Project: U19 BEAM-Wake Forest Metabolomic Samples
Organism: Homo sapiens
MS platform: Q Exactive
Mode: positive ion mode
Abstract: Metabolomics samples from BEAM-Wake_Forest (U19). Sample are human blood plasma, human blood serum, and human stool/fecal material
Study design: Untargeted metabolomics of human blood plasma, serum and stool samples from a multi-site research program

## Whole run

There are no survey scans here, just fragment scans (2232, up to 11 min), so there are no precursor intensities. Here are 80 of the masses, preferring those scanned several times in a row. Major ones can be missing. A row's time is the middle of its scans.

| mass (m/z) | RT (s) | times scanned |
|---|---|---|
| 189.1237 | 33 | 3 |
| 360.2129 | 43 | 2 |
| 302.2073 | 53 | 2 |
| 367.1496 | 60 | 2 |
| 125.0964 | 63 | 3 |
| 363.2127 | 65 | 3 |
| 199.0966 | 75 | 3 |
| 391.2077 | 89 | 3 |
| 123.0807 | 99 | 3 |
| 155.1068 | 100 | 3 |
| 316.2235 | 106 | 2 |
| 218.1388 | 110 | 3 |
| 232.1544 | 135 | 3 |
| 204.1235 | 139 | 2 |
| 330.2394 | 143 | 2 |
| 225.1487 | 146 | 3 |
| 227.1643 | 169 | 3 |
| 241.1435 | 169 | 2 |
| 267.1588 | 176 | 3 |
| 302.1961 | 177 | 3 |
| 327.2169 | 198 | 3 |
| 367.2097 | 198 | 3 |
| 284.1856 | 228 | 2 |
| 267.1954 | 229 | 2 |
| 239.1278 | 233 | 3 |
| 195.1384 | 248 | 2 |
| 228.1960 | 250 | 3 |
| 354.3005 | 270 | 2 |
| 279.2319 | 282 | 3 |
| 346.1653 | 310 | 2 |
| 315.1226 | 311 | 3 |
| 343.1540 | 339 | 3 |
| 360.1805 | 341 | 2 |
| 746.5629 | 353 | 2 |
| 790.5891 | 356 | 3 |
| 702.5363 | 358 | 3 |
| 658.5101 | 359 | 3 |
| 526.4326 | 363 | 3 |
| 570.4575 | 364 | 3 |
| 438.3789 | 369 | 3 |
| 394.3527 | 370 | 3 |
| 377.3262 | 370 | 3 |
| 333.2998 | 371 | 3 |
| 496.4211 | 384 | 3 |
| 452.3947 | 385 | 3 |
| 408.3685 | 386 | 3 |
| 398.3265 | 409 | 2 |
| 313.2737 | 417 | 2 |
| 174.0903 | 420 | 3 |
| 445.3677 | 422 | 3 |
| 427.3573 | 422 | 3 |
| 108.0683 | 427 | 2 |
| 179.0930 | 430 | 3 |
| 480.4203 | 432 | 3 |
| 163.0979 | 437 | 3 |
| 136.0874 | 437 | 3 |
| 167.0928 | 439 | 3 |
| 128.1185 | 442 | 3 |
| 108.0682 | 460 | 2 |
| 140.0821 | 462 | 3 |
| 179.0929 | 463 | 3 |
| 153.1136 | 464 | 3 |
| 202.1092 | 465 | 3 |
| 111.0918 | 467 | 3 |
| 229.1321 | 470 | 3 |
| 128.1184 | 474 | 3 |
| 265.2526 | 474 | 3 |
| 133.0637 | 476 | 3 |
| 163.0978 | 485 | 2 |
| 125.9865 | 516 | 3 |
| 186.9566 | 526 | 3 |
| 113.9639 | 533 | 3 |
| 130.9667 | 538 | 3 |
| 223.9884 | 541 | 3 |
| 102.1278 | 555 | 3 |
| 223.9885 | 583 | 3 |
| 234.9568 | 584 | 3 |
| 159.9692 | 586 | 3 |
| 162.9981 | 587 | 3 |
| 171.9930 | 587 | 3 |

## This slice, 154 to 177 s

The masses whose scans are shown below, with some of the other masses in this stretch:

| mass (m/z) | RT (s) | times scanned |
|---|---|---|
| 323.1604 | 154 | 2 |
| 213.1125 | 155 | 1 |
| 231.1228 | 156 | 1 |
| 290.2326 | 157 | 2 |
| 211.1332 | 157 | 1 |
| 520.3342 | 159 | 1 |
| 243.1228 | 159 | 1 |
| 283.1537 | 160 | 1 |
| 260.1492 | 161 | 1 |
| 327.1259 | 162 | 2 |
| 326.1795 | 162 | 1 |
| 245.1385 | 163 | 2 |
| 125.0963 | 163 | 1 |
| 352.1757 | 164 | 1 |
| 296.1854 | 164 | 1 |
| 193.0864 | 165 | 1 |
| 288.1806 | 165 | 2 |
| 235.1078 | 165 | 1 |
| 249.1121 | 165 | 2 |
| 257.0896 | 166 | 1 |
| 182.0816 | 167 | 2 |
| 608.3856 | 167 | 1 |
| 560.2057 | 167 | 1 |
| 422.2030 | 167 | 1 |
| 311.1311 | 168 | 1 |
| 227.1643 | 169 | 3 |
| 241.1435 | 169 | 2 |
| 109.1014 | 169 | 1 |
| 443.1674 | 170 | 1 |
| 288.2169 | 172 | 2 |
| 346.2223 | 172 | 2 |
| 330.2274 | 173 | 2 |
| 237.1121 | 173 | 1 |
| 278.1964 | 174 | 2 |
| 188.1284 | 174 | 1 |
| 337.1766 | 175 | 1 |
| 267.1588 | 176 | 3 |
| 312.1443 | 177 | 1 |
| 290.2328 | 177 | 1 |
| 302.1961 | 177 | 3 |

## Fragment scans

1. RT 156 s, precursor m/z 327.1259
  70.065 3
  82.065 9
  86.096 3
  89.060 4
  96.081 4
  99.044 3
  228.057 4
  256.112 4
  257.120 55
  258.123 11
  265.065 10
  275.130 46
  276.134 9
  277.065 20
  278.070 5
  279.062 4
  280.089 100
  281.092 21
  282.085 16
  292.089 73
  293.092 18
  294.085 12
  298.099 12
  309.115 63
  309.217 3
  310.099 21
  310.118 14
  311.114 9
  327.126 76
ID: [M+H]+ of C19H19ClN2O; a weak lead is OC1Cc2cccnc2C(=C2CCNCC2)c2ccc(Cl)cc21 or something close to it.
Annotated peaks:
- 82.065 C5H8N+
- 228.057 C14H11ClN+ loss of C5H9NO
- 257.120 C19H15N+•
- 277.065 C18H12ClN+•
- 280.089 C18H15ClN+ loss of CH5NO
- 292.089 C19H15ClN+ loss of H2O + NH3
- 298.099 C18H17ClNO+ loss of CH3N
- 309.115 C19H18ClN2+ loss of H2O
- 310.099 C19H17ClNO+ loss of NH3
- 327.126 precursor
Candidates for C19H19ClN2O [M+H]+, with the chance of each:
- OC1Cc2cccnc2C(=C2CCNCC2)c2ccc(Cl)cc21 (0.11)
- OC1Cc2cc(Cl)ccc2C(=C2CCNCC2)c2ncccc21 (0.09)
- [O-][n+]1cccc2c1C(=C1CCNCC1)c1ccc(Cl)cc1CC2 (0.04)
- OC1(C2CCNCC2)c2ccc(Cl)cc2C=Cc2cccnc21 (0.03)
- not listed (0.73)

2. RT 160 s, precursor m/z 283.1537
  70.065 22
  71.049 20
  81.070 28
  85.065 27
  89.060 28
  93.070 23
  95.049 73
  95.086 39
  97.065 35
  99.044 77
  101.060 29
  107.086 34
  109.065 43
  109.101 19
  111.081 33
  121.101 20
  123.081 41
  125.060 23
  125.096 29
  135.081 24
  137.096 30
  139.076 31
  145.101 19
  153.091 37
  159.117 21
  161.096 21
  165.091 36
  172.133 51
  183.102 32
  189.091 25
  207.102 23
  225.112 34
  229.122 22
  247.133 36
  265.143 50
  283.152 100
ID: Losses from the precursor: H2O to 265.143, 2 H2O to 247.133, 3 H2O to 229.122, C6H10O4 to 137.096. Low-mass fragments fit 172.133 C9H18NO2+, 165.091 C10H13O2+, 159.117 C12H15+, 145.101 C11H13+, 139.076 C8H11O2+, 137.096 C9H13O+, 135.081 C9H11O+, 125.096 C8H13O+, 125.060 C7H9O2+, 123.081 C8H11O+, 121.101 C9H13+, 111.081 C7H11O+, 109.101 C8H13+, 109.065 C7H9O+, 107.086 C8H11+, 101.060 C5H9O2+, 99.044 C5H7O2+, 97.065 C6H9O+, 95.086 C7H11+, 95.049 C6H7O+, 93.070 C7H9+, 89.060 C4H9O2+, 85.065 C5H9O+, 81.070 C6H9+, 71.049 C4H7O+, 70.065 C4H8N+. Possible markers: 89.060 (polyethylene glycol unit), 70.065 (proline immonium).

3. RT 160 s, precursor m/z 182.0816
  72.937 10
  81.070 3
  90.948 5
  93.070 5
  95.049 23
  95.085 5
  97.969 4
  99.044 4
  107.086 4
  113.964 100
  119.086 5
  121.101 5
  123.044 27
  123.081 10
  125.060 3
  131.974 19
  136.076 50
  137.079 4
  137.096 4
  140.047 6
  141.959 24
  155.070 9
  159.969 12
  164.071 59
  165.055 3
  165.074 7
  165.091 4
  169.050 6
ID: C9H12NO3+; most likely C9H11NO3 as [M+H]+. No structure assigned.
Annotated peaks:
- 93.070 C7H9+ loss of C2H3NO3
- 95.049 C6H7O+ loss of C3H5NO2
- 95.085 C7H11+ loss of C2HNO3
- 107.086 C8H11+ loss of CHNO3
- 123.044 C7H7O2+ loss of C2H5NO
- 123.081 C8H11O+ loss of CHNO2
- 136.076 C8H10NO+ loss of CH2O2
- 155.070 C8H11O3+ loss of HCN
- 164.071 C9H10NO2+ loss of H2O

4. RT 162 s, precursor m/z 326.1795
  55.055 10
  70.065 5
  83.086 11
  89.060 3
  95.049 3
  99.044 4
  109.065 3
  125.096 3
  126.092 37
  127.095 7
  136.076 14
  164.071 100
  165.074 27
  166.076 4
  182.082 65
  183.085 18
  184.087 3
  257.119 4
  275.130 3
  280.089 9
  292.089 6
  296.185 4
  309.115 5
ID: Low-mass fragments fit 136.076 C8H10NO+, 126.092 C7H12NO+, 83.086 C6H11+, 70.065 C4H8N+, 55.055 C4H7+.

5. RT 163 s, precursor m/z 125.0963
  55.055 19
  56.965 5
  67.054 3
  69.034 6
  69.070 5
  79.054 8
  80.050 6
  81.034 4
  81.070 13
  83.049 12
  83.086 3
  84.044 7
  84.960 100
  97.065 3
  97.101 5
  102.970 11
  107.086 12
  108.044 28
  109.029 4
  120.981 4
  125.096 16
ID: Best ion formula, uncertain: C8H13O+. Possibly formed in the source. Much of the strong signal is not assigned to this ion.

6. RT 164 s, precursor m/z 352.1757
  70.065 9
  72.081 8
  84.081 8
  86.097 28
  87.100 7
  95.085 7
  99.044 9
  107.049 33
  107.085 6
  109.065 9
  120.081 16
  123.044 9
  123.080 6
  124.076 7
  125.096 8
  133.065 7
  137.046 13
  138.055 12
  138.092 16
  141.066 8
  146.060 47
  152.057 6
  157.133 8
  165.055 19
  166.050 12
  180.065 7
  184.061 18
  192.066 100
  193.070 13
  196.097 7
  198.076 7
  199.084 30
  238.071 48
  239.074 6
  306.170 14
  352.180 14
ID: C18H26NO6+; most likely C18H25NO6 as [M+H]+. No structure assigned.
Annotated peaks:
- 70.065 C4H8N+
- 72.081 C4H10N+
- 84.081 C5H10N+
- 86.097 C5H12N+
- 95.085 C7H11+
- 99.044 C5H7O2+
- 107.049 C7H7O+
- 107.085 C8H11+
- 109.065 C7H9O+
- 120.081 C8H10N+
- 123.044 C7H7O2+
- 123.080 C8H11O+
- 124.076 C7H10NO+
- 125.096 C8H13O+
- 133.065 C9H9O+
- 138.055 C7H8NO2+
- 138.092 C8H12NO+
- 146.060 C9H8NO+
- 165.055 C9H9O3+
- 166.050 C8H8NO3+
- 180.065 C9H10NO3+
- 184.061 C8H10NO4+
- 192.066 C10H10NO3+
- 196.097 C10H14NO3+
- 198.076 C9H12NO4+
- 199.084 C9H13NO4+•
- 238.071 C11H12NO5+
- 306.170 C17H24NO4+ loss of CH2O2
- 352.180 precursor

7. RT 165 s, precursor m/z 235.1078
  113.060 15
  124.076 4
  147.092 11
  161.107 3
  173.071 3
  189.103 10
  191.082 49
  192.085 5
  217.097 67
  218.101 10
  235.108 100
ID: Tentatively 4-(2-hydroxyethyl)-6,7-dimethyl-1H-quinoxaline-2,3-dione, Cc1cc2[nH]c(=O)c(=O)n(CCO)c2cc1C (C12H14N2O3, [M+H]+).
Annotated peaks:
- 113.060 C6H9O2+
- 124.076 C7H10NO+
- 147.092 C9H11N2+ loss of C3H4O3
- 161.107 C10H13N2+ loss of C2H2O3
- 189.103 C11H13N2O+ loss of CH2O2
- 191.082 C10H11N2O2+ loss of C2H4O
- 217.097 C12H13N2O2+ loss of H2O
- 235.108 precursor
Candidates for C12H14N2O3 [M+H]+, with the chance of each:
- 4-(2-hydroxyethyl)-6,7-dimethyl-1H-quinoxaline-2,3-dione, Cc1cc2[nH]c(=O)c(=O)n(CCO)c2cc1C (0.55)
- not listed (0.45)

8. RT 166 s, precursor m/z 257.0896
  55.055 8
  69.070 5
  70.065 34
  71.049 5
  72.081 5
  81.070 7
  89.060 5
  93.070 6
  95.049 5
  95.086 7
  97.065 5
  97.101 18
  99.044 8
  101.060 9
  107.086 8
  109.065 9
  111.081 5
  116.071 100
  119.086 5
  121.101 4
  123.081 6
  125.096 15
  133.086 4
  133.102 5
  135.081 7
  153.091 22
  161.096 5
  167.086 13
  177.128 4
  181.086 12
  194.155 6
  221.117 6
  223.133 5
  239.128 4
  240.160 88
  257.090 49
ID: Comes out with scan 7, and together they fit one molecule, C12H14N2O3, as [M+H]+ there and [M+Na]+ here. That would make the ion C12H14N2NaO3+.
Annotated peaks:
- 55.055 C4H7+
- 69.070 C5H9+
- 70.065 C4H8N+
- 71.049 C4H7O+
- 72.081 C4H10N+
- 81.070 C6H9+
- 93.070 C7H9+
- 95.049 C6H7O+
- 95.086 C7H11+
- 97.065 C6H9O+
- 99.044 C5H7O2+
- 101.060 C5H9O2+
- 107.086 C8H11+
- 109.065 C7H9O+
- 111.081 C7H11O+
- 116.071 C5H10NO2+
- 119.086 C9H11+
- 123.081 C8H11O+
- 125.096 C8H13O+
- 133.102 C10H13+
- 135.081 C9H11O+
- 153.091 C9H13O2+
- 161.096 C11H13O+ loss of CHN2NaO2
- 181.086 C10H13O3+ loss of C2HN2Na
- 257.090 precursor

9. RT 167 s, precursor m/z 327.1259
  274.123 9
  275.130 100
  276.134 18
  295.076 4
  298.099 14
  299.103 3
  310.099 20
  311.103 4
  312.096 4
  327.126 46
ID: C19H20ClN2O+; most likely C19H19ClN2O as [M+H]+. No structure assigned.

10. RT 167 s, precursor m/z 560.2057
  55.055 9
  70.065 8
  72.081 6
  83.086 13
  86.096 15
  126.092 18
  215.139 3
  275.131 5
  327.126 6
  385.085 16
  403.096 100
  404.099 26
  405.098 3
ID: Low-mass fragments fit 126.092 C7H12NO+, 86.096 C5H12N+, 83.086 C6H11+, 72.081 C4H10N+, 70.065 C4H8N+, 55.055 C4H7+.

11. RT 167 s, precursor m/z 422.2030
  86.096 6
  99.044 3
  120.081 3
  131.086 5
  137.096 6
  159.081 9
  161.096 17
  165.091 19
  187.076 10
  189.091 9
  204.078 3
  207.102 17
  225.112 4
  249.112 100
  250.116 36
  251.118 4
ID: Ion formula C18H32NO10+; adduct and structure open. This scan alone may not settle the call. Much of the strong signal is not assigned to this ion.

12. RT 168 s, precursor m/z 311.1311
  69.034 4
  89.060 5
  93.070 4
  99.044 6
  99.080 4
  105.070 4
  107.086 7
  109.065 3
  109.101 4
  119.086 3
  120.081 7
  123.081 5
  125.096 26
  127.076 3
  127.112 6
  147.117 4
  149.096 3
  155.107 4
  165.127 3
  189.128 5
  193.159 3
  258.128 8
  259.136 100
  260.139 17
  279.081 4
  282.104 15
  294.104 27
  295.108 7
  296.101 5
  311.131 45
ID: [M+H]+ of C19H19ClN2: Desloratadine, Clc1ccc2c(c1)CCc1cccnc1C2=C1CCNCC1, or an isomer much like it.
Annotated peaks:
- 93.070 C7H9+
- 107.086 C8H11+
- 120.081 C8H10N+
- 259.136 C19H17N+•
- 282.104 C18H17ClN+ loss of CH3N
- 294.104 C19H17ClN+ loss of NH3
- 311.131 precursor
Candidates for C19H19ClN2 [M+H]+, with the chance of each:
- Desloratadine, Clc1ccc2c(c1)CCc1cccnc1C2=C1CCNCC1 (0.45)
- Clc1ccc2c(n1)C(=C1CCNCC1)c1ccccc1CC2 (0.10)
- Clc1ccc2c(c1)CC(=C1CCNCC1)c1ncccc1C2 (0.06)
- Clc1ccnc2c1CCc1ccccc1C2=C1CCNCC1 (0.04)
- Clc1ccc2c(c1)CCc1ccncc1C2=C1CCNCC1 (0.04)
- not listed (0.31)

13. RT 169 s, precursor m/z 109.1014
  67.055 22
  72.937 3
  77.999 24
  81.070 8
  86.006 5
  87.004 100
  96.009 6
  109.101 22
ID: Ion formula C8H13+; adduct and structure open. This scan alone may not settle the call. Much of the strong signal is not assigned to this ion.

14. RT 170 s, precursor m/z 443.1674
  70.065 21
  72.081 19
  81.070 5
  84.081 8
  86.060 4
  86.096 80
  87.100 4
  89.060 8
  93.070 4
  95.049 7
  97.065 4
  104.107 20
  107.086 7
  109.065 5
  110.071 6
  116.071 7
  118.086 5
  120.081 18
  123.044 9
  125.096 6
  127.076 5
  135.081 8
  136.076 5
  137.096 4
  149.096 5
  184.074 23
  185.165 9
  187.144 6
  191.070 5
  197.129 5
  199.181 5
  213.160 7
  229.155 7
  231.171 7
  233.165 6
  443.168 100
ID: Tentative formulas, best first: C20H23N6O6+ 0.51. The first would be C20H22N6O6 as [M+H]+. If C20H23N6O6+: fragment formulas: 197.129 C10H17N2O2+, 191.070 C11H11O3+, 149.096 C10H13O+, 137.096 C9H13O+, 136.076 C8H10NO+, 135.081 C9H11O+, 127.076 C7H11O2+, 125.096 C8H13O+, 123.044 C7H7O2+, 120.081 C8H10N+, 118.086 C5H12NO2+, 116.071 C5H10NO2+, 110.071 C5H8N3+, 109.065 C7H9O+, 107.086 C8H11+, 104.107 C5H14NO+, 97.065 C6H9O+, 95.049 C6H7O+, 93.070 C7H9+, 89.060 C4H9O2+, 86.096 C5H12N+, 86.060 C4H8NO+, 84.081 C5H10N+, 81.070 C6H9+, 72.081 C4H10N+, 70.065 C4H8N+.

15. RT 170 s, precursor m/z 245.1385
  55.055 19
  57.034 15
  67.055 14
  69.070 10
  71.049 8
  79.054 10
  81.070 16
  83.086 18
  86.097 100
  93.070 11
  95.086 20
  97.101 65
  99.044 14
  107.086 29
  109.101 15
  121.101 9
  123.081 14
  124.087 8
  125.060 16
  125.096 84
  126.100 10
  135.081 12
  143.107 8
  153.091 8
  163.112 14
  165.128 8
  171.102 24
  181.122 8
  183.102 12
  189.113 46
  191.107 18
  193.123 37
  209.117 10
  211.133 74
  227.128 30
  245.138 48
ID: Losses from the precursor: H2O to 227.128, 3 H2O to 191.107, C6H10O5 to 83.086. Low-mass fragments fit 171.102 C9H15O3+, 165.128 C11H17O+, 153.091 C9H13O2+, 143.107 C8H15O2+, 125.096 C8H13O+, 125.060 C7H9O2+, 124.087 C6H10N3+, 123.081 C8H11O+, 121.101 C9H13+, 109.101 C8H13+, 107.086 C8H11+, 99.044 C5H7O2+, 97.101 C7H13+, 95.086 C7H11+, 93.070 C7H9+, 86.097 C5H12N+, 83.086 C6H11+, 81.070 C6H9+, 79.054 C6H7+, 71.049 C4H7O+, 69.070 C5H9+, 67.055 C5H7+, 57.034 C3H5O+, 55.055 C4H7+. Possible markers: 86.097 (leucine or isoleucine immonium).

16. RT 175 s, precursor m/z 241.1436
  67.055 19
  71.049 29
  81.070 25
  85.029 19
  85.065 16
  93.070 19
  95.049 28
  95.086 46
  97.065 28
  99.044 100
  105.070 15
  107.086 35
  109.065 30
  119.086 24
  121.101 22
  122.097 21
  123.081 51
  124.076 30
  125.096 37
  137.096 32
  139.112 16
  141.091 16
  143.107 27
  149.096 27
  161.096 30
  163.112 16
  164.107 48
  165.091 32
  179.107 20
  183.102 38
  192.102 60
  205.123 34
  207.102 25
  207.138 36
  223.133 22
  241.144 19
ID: C13H21O4+; most likely C13H20O4 as [M+H]+. No structure assigned.
Annotated peaks:
- 67.055 C5H7+
- 71.049 C4H7O+
- 81.070 C6H9+
- 85.029 C4H5O2+
- 85.065 C5H9O+
- 93.070 C7H9+
- 95.049 C6H7O+
- 95.086 C7H11+
- 97.065 C6H9O+
- 99.044 C5H7O2+
- 105.070 C8H9+
- 107.086 C8H11+
- 109.065 C7H9O+
- 119.086 C9H11+
- 121.101 C9H13+
- 123.081 C8H11O+
- 125.096 C8H13O+
- 137.096 C9H13O+
- 139.112 C9H15O+
- 141.091 C8H13O2+
- 143.107 C8H15O2+ loss of C5H6O2
- 149.096 C10H13O+ loss of C3H8O3
- 161.096 C11H13O+
- 163.112 C11H15O+ loss of C2H6O3
- 165.091 C10H13O2+ loss of C3H8O2
- 179.107 C11H15O2+ loss of C2H6O2
- 183.102 C10H15O3+ loss of C3H6O
- 205.123 C13H17O2+ loss of 2 H2O
- 207.102 C12H15O3+
- 223.133 C13H19O3+ loss of H2O
- 241.144 precursor

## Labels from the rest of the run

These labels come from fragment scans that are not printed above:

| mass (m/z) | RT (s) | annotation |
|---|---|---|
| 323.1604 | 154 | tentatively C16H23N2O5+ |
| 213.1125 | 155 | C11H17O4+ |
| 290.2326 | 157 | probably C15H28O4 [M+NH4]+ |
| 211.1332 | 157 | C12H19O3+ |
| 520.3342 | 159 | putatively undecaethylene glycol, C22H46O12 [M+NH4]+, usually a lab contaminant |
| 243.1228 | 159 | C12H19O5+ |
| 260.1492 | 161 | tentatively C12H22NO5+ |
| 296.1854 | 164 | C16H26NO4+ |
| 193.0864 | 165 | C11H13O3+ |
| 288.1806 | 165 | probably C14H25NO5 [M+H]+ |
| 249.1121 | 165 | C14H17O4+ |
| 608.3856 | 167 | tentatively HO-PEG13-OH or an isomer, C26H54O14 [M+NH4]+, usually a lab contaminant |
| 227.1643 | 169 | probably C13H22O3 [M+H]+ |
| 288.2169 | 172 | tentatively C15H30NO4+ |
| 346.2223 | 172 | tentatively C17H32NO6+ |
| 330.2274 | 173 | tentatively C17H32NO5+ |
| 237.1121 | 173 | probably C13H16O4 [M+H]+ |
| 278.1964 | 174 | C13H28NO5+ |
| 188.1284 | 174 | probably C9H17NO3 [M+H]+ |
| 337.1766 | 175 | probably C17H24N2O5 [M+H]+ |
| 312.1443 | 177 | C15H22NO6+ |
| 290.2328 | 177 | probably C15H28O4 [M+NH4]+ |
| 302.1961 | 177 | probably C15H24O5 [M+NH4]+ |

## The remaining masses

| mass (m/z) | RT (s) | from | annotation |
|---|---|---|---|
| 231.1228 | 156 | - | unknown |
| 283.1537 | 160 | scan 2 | unknown |
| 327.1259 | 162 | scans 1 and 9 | tentatively OC1Cc2cccnc2C(=C2CCNCC2)c2ccc(Cl)cc21 or an isomer, C19H19ClN2O [M+H]+ |
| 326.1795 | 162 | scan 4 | unknown |
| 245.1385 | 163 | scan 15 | unknown |
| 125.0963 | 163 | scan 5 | tentatively C8H13O+ (the spectrum may be mixed) |
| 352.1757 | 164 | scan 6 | probably C18H25NO6 [M+H]+ |
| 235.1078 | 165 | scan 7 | tentatively 4-(2-hydroxyethyl)-6,7-dimethyl-1H-quinoxaline-2,3-dione, C12H14N2O3 [M+H]+ |
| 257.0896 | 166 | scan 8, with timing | probably [M+Na]+ of the molecule that gives 235.1078 (C12H14N2O3) |
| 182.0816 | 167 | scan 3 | probably C9H11NO3 [M+H]+ |
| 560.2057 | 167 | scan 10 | unknown |
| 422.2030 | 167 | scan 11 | probably C18H32NO10+ (the spectrum may be mixed) |
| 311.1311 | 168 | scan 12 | Desloratadine or an isomer, C19H19ClN2 [M+H]+ |
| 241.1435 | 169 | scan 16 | probably C13H20O4 [M+H]+ |
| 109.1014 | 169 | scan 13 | probably C8H13+ (the spectrum may be mixed) |
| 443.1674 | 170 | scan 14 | unknown |
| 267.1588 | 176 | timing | probably [M+H-H2O]+ of the molecule that gives 302.1961 (C15H24O5) |

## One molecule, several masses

- At 165 s, 2 masses probably come from one molecule, tentatively 4-(2-hydroxyethyl)-6,7-dimethyl-1H-quinoxaline-2,3-dione (C12H14N2O3): 235.1078 [M+H]+ and 257.0896 [M+Na]+.
- At 177 s, 2 masses probably come from one molecule, C15H24O5: 302.1961 [M+NH4]+ and 267.1588 [M+H-H2O]+.